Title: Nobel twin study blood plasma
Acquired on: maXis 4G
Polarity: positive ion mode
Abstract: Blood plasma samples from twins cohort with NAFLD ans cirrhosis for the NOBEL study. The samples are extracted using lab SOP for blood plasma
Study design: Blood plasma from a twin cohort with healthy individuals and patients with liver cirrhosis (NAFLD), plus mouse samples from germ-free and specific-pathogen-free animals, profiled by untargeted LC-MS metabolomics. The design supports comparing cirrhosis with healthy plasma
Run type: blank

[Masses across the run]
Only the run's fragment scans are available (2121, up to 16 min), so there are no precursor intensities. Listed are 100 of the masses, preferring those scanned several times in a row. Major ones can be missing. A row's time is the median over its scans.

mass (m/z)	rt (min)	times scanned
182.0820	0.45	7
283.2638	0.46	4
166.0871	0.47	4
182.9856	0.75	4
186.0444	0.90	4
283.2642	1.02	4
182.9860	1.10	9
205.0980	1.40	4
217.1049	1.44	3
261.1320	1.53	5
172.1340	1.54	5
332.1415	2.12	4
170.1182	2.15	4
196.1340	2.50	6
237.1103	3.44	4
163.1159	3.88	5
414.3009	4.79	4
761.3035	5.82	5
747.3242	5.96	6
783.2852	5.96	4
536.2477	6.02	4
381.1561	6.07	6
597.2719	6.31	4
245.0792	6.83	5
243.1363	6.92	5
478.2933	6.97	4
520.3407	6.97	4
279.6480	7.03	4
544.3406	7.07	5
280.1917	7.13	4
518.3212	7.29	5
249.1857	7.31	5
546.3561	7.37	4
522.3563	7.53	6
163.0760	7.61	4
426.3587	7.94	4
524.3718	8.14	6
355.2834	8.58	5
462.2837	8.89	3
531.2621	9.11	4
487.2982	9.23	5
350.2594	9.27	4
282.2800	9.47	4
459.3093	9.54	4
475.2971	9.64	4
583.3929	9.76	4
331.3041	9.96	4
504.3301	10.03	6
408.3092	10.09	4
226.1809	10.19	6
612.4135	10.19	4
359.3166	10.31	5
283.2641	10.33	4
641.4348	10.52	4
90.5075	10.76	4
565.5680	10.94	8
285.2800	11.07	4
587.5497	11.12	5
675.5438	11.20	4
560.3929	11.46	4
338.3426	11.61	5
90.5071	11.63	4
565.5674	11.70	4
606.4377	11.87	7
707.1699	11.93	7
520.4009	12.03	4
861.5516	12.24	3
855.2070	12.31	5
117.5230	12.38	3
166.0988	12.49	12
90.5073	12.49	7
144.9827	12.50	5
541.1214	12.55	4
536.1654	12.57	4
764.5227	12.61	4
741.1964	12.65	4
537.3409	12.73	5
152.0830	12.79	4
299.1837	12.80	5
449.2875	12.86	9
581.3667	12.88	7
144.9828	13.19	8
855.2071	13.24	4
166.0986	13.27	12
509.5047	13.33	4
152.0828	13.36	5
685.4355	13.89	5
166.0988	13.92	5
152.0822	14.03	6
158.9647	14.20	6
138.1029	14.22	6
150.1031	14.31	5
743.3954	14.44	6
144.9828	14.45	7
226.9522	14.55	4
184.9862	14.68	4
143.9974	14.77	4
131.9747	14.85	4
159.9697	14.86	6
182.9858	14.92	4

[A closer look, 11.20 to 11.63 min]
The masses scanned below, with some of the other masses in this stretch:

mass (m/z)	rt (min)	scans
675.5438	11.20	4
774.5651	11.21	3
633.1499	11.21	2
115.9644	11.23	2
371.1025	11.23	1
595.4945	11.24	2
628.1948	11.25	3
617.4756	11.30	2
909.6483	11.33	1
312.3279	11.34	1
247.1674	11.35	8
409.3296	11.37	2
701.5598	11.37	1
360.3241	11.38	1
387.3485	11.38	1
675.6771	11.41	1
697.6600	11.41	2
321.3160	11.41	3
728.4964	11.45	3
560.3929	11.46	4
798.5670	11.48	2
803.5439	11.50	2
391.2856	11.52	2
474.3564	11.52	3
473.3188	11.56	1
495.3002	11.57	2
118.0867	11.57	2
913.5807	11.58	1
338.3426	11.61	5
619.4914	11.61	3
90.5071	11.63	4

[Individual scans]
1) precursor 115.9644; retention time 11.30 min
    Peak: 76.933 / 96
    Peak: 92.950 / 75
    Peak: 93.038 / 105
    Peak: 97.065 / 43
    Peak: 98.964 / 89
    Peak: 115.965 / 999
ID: Likely inorganic or metal-containing ion. Confidence 0.65.

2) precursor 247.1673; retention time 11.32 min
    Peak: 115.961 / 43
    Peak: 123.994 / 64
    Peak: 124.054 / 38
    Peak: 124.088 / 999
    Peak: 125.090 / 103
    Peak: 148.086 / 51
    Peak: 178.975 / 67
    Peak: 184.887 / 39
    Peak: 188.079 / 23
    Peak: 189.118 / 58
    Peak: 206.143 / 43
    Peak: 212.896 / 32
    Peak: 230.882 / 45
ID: Ion formula probably C12H19N6+. A better scan would help confirm this. Confidence 0.67.
Peak formulas, by exact mass: 124.088 C6H10N3+

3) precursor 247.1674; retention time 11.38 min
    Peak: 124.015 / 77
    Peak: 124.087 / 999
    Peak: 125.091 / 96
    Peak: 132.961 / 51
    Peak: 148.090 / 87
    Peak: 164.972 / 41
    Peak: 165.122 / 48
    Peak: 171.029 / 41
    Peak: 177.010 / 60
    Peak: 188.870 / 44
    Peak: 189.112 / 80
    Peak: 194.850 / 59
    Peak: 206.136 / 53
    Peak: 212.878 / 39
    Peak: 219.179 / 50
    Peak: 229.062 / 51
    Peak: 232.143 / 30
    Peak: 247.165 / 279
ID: Ion formula probably C12H19N6+. A better scan would help confirm this. Confidence 0.68.
Peak formulas, by exact mass: 247.165 precursor; 124.087 C6H10N3+

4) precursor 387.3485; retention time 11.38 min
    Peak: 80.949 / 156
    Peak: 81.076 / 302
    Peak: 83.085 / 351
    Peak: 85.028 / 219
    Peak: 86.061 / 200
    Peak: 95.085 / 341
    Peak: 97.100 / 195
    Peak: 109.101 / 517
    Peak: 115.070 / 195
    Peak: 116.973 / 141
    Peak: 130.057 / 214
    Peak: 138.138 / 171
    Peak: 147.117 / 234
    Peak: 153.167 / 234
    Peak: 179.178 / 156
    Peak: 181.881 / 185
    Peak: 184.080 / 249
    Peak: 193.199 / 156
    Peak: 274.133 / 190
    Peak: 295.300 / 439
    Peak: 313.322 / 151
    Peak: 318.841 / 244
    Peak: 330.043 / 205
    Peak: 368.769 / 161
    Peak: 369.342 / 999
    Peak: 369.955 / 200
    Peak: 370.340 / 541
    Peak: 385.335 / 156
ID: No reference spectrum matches. No formula scored well. Small ions: 147.117 C11H15+, 109.101 C8H13+, 95.085 C7H11+, 86.061 C4H8NO+, 85.028 C4H5O2+.

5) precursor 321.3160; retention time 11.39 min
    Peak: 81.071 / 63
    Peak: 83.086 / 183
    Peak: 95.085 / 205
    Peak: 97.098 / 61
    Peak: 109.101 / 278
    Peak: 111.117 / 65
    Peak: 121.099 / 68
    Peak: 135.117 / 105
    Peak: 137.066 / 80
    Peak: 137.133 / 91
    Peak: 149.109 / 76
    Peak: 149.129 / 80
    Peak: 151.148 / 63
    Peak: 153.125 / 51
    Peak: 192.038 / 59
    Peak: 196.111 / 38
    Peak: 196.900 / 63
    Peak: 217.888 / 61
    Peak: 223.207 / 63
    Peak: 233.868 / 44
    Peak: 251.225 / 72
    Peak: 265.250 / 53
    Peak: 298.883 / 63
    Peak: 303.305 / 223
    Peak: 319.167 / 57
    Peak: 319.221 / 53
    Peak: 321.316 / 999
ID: Ion formula probably C22H41O+.

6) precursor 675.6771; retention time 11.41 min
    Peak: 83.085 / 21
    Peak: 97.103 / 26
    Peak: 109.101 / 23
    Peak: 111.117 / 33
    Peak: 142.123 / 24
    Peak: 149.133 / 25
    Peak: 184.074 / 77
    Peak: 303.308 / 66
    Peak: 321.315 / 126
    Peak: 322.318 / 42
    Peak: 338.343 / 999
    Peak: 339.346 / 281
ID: Ion formula C44H87N2O2+; adduct and structure open. Confidence 0.99.
Peak formulas, by exact mass: 338.343 C22H44NO+; 321.315 C22H41O+

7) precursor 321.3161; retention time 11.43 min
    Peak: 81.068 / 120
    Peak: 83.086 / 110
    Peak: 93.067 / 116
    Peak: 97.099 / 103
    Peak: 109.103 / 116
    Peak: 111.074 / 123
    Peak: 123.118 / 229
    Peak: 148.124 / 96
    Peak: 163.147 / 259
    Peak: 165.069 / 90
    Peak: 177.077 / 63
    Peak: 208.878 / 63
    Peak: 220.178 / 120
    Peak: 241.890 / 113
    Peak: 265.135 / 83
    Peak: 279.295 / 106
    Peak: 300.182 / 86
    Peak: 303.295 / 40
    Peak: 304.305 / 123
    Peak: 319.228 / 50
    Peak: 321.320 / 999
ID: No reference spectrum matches. No formula scored well. Small ions: 123.118 C9H15+, 83.086 C6H11+.

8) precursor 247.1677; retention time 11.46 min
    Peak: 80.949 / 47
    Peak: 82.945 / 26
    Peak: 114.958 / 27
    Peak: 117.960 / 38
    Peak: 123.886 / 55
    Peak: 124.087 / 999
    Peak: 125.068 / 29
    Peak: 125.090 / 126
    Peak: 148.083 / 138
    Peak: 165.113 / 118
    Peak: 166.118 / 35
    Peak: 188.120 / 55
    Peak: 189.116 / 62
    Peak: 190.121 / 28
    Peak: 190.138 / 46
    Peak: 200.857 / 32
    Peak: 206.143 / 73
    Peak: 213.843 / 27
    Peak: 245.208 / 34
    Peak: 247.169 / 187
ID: Ion formula probably C12H19N6+. A better scan would help confirm this. Confidence 0.69.
Peak formulas, by exact mass: 247.169 precursor; 188.120 C11H14N3+; 124.087 C6H10N3+

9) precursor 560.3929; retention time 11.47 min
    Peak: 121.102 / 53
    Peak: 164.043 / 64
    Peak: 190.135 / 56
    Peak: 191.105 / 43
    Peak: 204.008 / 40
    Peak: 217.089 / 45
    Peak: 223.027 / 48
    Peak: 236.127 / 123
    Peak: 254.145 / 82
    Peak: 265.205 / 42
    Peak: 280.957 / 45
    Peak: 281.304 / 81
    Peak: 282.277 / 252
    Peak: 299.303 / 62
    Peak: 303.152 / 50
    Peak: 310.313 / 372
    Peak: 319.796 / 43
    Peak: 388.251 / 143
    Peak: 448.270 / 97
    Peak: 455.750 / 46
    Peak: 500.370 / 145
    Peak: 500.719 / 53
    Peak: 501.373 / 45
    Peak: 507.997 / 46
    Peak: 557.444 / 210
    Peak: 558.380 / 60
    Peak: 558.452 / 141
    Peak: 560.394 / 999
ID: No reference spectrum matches. No formula scored well. Small ions: 121.102 C9H13+.

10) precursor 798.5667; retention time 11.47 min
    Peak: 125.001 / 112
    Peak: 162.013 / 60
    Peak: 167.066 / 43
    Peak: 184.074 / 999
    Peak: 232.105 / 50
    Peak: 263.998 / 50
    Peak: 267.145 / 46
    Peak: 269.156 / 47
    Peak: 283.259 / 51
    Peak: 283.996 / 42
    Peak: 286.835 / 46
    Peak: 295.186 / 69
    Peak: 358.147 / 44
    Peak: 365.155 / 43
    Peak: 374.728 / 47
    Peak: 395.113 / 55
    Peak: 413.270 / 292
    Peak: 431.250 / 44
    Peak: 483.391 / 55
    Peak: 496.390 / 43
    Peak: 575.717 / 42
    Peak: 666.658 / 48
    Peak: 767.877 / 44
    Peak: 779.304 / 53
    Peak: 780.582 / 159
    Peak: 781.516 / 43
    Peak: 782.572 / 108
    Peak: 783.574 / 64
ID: Likely formula C44H80NO9P ([M+H]+, ion C44H81NO9P+). Confidence 0.74. Likely class: Glycerophospholipids.
Peak formulas, by exact mass: 283.996 C10H7NO7P+; 269.156 C18H21O2+; 184.074 C5H15NO4P+; 125.001 C2H6O4P+

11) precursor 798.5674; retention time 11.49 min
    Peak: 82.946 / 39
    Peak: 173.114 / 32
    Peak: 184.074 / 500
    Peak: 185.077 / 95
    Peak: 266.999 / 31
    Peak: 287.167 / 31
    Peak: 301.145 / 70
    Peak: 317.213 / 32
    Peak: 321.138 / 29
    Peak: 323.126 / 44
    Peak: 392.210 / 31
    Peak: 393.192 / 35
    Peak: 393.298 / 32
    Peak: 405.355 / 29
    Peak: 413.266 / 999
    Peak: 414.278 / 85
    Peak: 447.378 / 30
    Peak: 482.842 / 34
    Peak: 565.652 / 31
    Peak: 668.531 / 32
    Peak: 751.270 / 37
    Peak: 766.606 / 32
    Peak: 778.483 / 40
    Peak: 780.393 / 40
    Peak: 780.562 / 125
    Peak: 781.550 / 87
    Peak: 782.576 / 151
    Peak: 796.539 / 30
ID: Ion formula probably C44H81NO9P+. A better scan would help confirm this. Confidence 0.72.
Peak formulas, by exact mass: 414.278 C22H41NO4P+; 413.266 C19H42O7P+; 323.126 C13H24O7P+; 301.145 C18H21O4+; 184.074 C5H15NO4P+

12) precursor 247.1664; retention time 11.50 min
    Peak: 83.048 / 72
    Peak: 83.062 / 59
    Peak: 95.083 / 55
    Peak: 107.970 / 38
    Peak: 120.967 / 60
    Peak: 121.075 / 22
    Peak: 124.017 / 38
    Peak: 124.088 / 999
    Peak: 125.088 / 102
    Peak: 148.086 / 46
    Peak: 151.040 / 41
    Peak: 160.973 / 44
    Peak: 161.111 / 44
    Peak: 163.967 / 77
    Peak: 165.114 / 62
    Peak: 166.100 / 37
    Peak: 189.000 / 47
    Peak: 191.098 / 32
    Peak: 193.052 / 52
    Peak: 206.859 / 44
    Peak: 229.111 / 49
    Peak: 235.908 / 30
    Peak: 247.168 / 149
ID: Ion formula probably C12H19N6+. Confidence 0.70.
Peak formulas, by exact mass: 247.168 precursor; 165.114 C8H13N4+; 124.088 C6H10N3+

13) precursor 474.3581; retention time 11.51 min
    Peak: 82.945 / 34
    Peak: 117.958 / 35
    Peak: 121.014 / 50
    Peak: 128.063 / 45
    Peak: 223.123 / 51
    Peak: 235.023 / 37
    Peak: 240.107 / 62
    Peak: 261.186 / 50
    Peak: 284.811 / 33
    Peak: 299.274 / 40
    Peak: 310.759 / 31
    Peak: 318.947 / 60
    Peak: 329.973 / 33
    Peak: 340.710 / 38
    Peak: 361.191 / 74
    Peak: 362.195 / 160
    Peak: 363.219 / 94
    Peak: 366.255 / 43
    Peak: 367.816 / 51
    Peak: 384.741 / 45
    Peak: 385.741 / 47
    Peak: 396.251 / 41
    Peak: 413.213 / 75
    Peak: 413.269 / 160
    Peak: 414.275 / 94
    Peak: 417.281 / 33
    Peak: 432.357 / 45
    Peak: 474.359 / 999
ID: Ion formula probably C29H48NO4+.

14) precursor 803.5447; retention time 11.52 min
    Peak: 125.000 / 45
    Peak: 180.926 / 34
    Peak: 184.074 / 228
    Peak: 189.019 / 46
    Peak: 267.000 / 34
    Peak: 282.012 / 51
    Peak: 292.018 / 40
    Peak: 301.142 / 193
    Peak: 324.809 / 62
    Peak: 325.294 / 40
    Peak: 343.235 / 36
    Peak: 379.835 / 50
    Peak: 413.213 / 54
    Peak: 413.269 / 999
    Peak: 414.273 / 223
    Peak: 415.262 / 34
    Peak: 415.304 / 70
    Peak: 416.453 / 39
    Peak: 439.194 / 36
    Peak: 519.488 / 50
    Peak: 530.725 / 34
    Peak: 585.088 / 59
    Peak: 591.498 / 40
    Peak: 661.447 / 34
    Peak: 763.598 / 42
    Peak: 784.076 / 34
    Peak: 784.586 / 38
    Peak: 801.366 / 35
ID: Ion formula probably C48H76NaO8+. Confidence 0.78.
Peak formulas, by exact mass: 415.304 C21H44NaO6+; 413.213 C28H29O3+; 301.142 C16H22NaO4+

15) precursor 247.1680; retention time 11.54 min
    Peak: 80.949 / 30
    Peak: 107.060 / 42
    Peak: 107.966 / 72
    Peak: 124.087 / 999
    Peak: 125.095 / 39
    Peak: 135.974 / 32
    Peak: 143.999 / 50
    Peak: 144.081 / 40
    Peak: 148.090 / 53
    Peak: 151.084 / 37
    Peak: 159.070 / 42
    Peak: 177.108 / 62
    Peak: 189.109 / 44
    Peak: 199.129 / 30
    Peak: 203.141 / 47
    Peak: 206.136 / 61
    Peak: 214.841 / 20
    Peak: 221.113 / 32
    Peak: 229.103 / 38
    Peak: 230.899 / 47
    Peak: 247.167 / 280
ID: Ion formula probably C12H19N6+. A better scan would help confirm this. Confidence 0.69.
Peak formulas, by exact mass: 247.167 precursor; 124.087 C6H10N3+; 107.060 C6H7N2+

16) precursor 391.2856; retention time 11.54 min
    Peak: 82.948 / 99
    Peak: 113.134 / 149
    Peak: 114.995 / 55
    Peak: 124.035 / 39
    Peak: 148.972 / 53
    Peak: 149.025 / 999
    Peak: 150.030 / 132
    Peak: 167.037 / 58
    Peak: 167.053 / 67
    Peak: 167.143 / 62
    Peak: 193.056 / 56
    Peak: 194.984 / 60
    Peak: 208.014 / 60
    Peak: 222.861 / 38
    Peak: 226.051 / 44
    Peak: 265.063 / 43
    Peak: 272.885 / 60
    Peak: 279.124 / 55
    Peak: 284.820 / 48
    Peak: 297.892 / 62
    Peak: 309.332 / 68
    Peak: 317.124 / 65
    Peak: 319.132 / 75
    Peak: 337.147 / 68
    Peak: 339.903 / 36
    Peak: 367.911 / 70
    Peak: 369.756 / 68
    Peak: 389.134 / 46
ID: Likely formula C24H38O4 ([M+H]+, ion C24H39O4+). Confidence 0.84. Likely class: Benzene and substituted derivatives.
Peak formulas, by exact mass: 167.143 C11H19O+; 149.025 C8H5O3+

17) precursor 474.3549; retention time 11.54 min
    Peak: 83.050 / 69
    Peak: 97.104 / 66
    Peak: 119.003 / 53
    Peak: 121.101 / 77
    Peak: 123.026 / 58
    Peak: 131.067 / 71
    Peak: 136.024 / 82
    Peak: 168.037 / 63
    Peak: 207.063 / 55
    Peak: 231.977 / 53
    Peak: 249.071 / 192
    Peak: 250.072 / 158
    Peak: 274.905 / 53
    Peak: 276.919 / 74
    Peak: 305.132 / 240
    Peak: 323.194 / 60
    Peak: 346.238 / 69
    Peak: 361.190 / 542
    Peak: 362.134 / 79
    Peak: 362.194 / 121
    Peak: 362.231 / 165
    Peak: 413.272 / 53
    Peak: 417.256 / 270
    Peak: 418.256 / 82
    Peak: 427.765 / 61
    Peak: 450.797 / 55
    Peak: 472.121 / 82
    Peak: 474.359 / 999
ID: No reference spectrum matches. No formula scored well. Small ions: 121.101 C9H13+, 83.050 C5H7O+.

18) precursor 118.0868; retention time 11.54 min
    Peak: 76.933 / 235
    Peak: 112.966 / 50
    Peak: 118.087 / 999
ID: Ion formula probably C5H12NO2+. A better scan would help confirm this.

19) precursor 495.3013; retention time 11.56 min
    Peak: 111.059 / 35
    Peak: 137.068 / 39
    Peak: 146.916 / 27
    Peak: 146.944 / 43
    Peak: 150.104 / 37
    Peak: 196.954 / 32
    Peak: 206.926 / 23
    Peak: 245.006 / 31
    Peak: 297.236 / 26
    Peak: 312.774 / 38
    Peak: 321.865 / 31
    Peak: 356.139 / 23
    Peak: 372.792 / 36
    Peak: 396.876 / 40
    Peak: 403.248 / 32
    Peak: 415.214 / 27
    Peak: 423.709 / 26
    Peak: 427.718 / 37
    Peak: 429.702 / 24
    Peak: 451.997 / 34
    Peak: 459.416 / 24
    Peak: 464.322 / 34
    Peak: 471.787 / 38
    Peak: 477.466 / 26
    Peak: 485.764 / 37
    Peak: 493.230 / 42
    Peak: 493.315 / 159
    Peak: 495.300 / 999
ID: Ion formula probably C29H45NaO3P+. Another ion of the same compound would help confirm this.

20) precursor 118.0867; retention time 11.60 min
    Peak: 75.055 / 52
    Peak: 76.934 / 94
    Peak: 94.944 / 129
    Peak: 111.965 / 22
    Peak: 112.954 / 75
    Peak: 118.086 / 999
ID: Ion formula probably C5H12NO2+.

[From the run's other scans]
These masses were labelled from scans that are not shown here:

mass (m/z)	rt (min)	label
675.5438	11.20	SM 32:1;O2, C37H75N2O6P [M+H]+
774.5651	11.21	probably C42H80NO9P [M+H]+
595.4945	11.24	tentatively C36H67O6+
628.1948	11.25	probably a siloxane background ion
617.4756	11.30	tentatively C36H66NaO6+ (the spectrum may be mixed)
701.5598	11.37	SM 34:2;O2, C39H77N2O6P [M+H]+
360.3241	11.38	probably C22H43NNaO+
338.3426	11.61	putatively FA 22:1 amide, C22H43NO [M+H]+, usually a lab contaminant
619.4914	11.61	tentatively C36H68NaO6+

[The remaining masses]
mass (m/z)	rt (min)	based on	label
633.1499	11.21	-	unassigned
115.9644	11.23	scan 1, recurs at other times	probably an inorganic or metal-containing ion (perhaps background, or a peak's tail)
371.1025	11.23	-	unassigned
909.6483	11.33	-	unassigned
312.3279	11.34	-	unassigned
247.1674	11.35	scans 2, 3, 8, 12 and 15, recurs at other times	tentatively C12H19N6+ (perhaps background, or a peak's tail)
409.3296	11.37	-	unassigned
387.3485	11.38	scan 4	unassigned
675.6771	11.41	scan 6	C44H87N2O2+
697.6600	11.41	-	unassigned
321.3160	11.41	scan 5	tentatively C22H41O+
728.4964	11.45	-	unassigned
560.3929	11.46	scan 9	unassigned
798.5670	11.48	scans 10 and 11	probably C44H80NO9P [M+H]+
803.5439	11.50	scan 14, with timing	probably [2M+Na]+ of the molecule that gives 391.2856 (C24H38O4)
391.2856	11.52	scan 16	probably C24H38O4 [M+H]+
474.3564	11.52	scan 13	tentatively C29H48NO4+
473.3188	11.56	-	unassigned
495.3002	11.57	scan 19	tentatively C29H45NaO3P+
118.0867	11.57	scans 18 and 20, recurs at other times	tentatively C5H12NO2+ (perhaps background, or a peak's tail)
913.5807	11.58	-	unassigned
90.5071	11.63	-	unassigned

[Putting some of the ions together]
- At 11.52 min, 2 masses probably come from one molecule, C24H38O4: 391.2856 [M+H]+ and 803.5439 [2M+Na]+.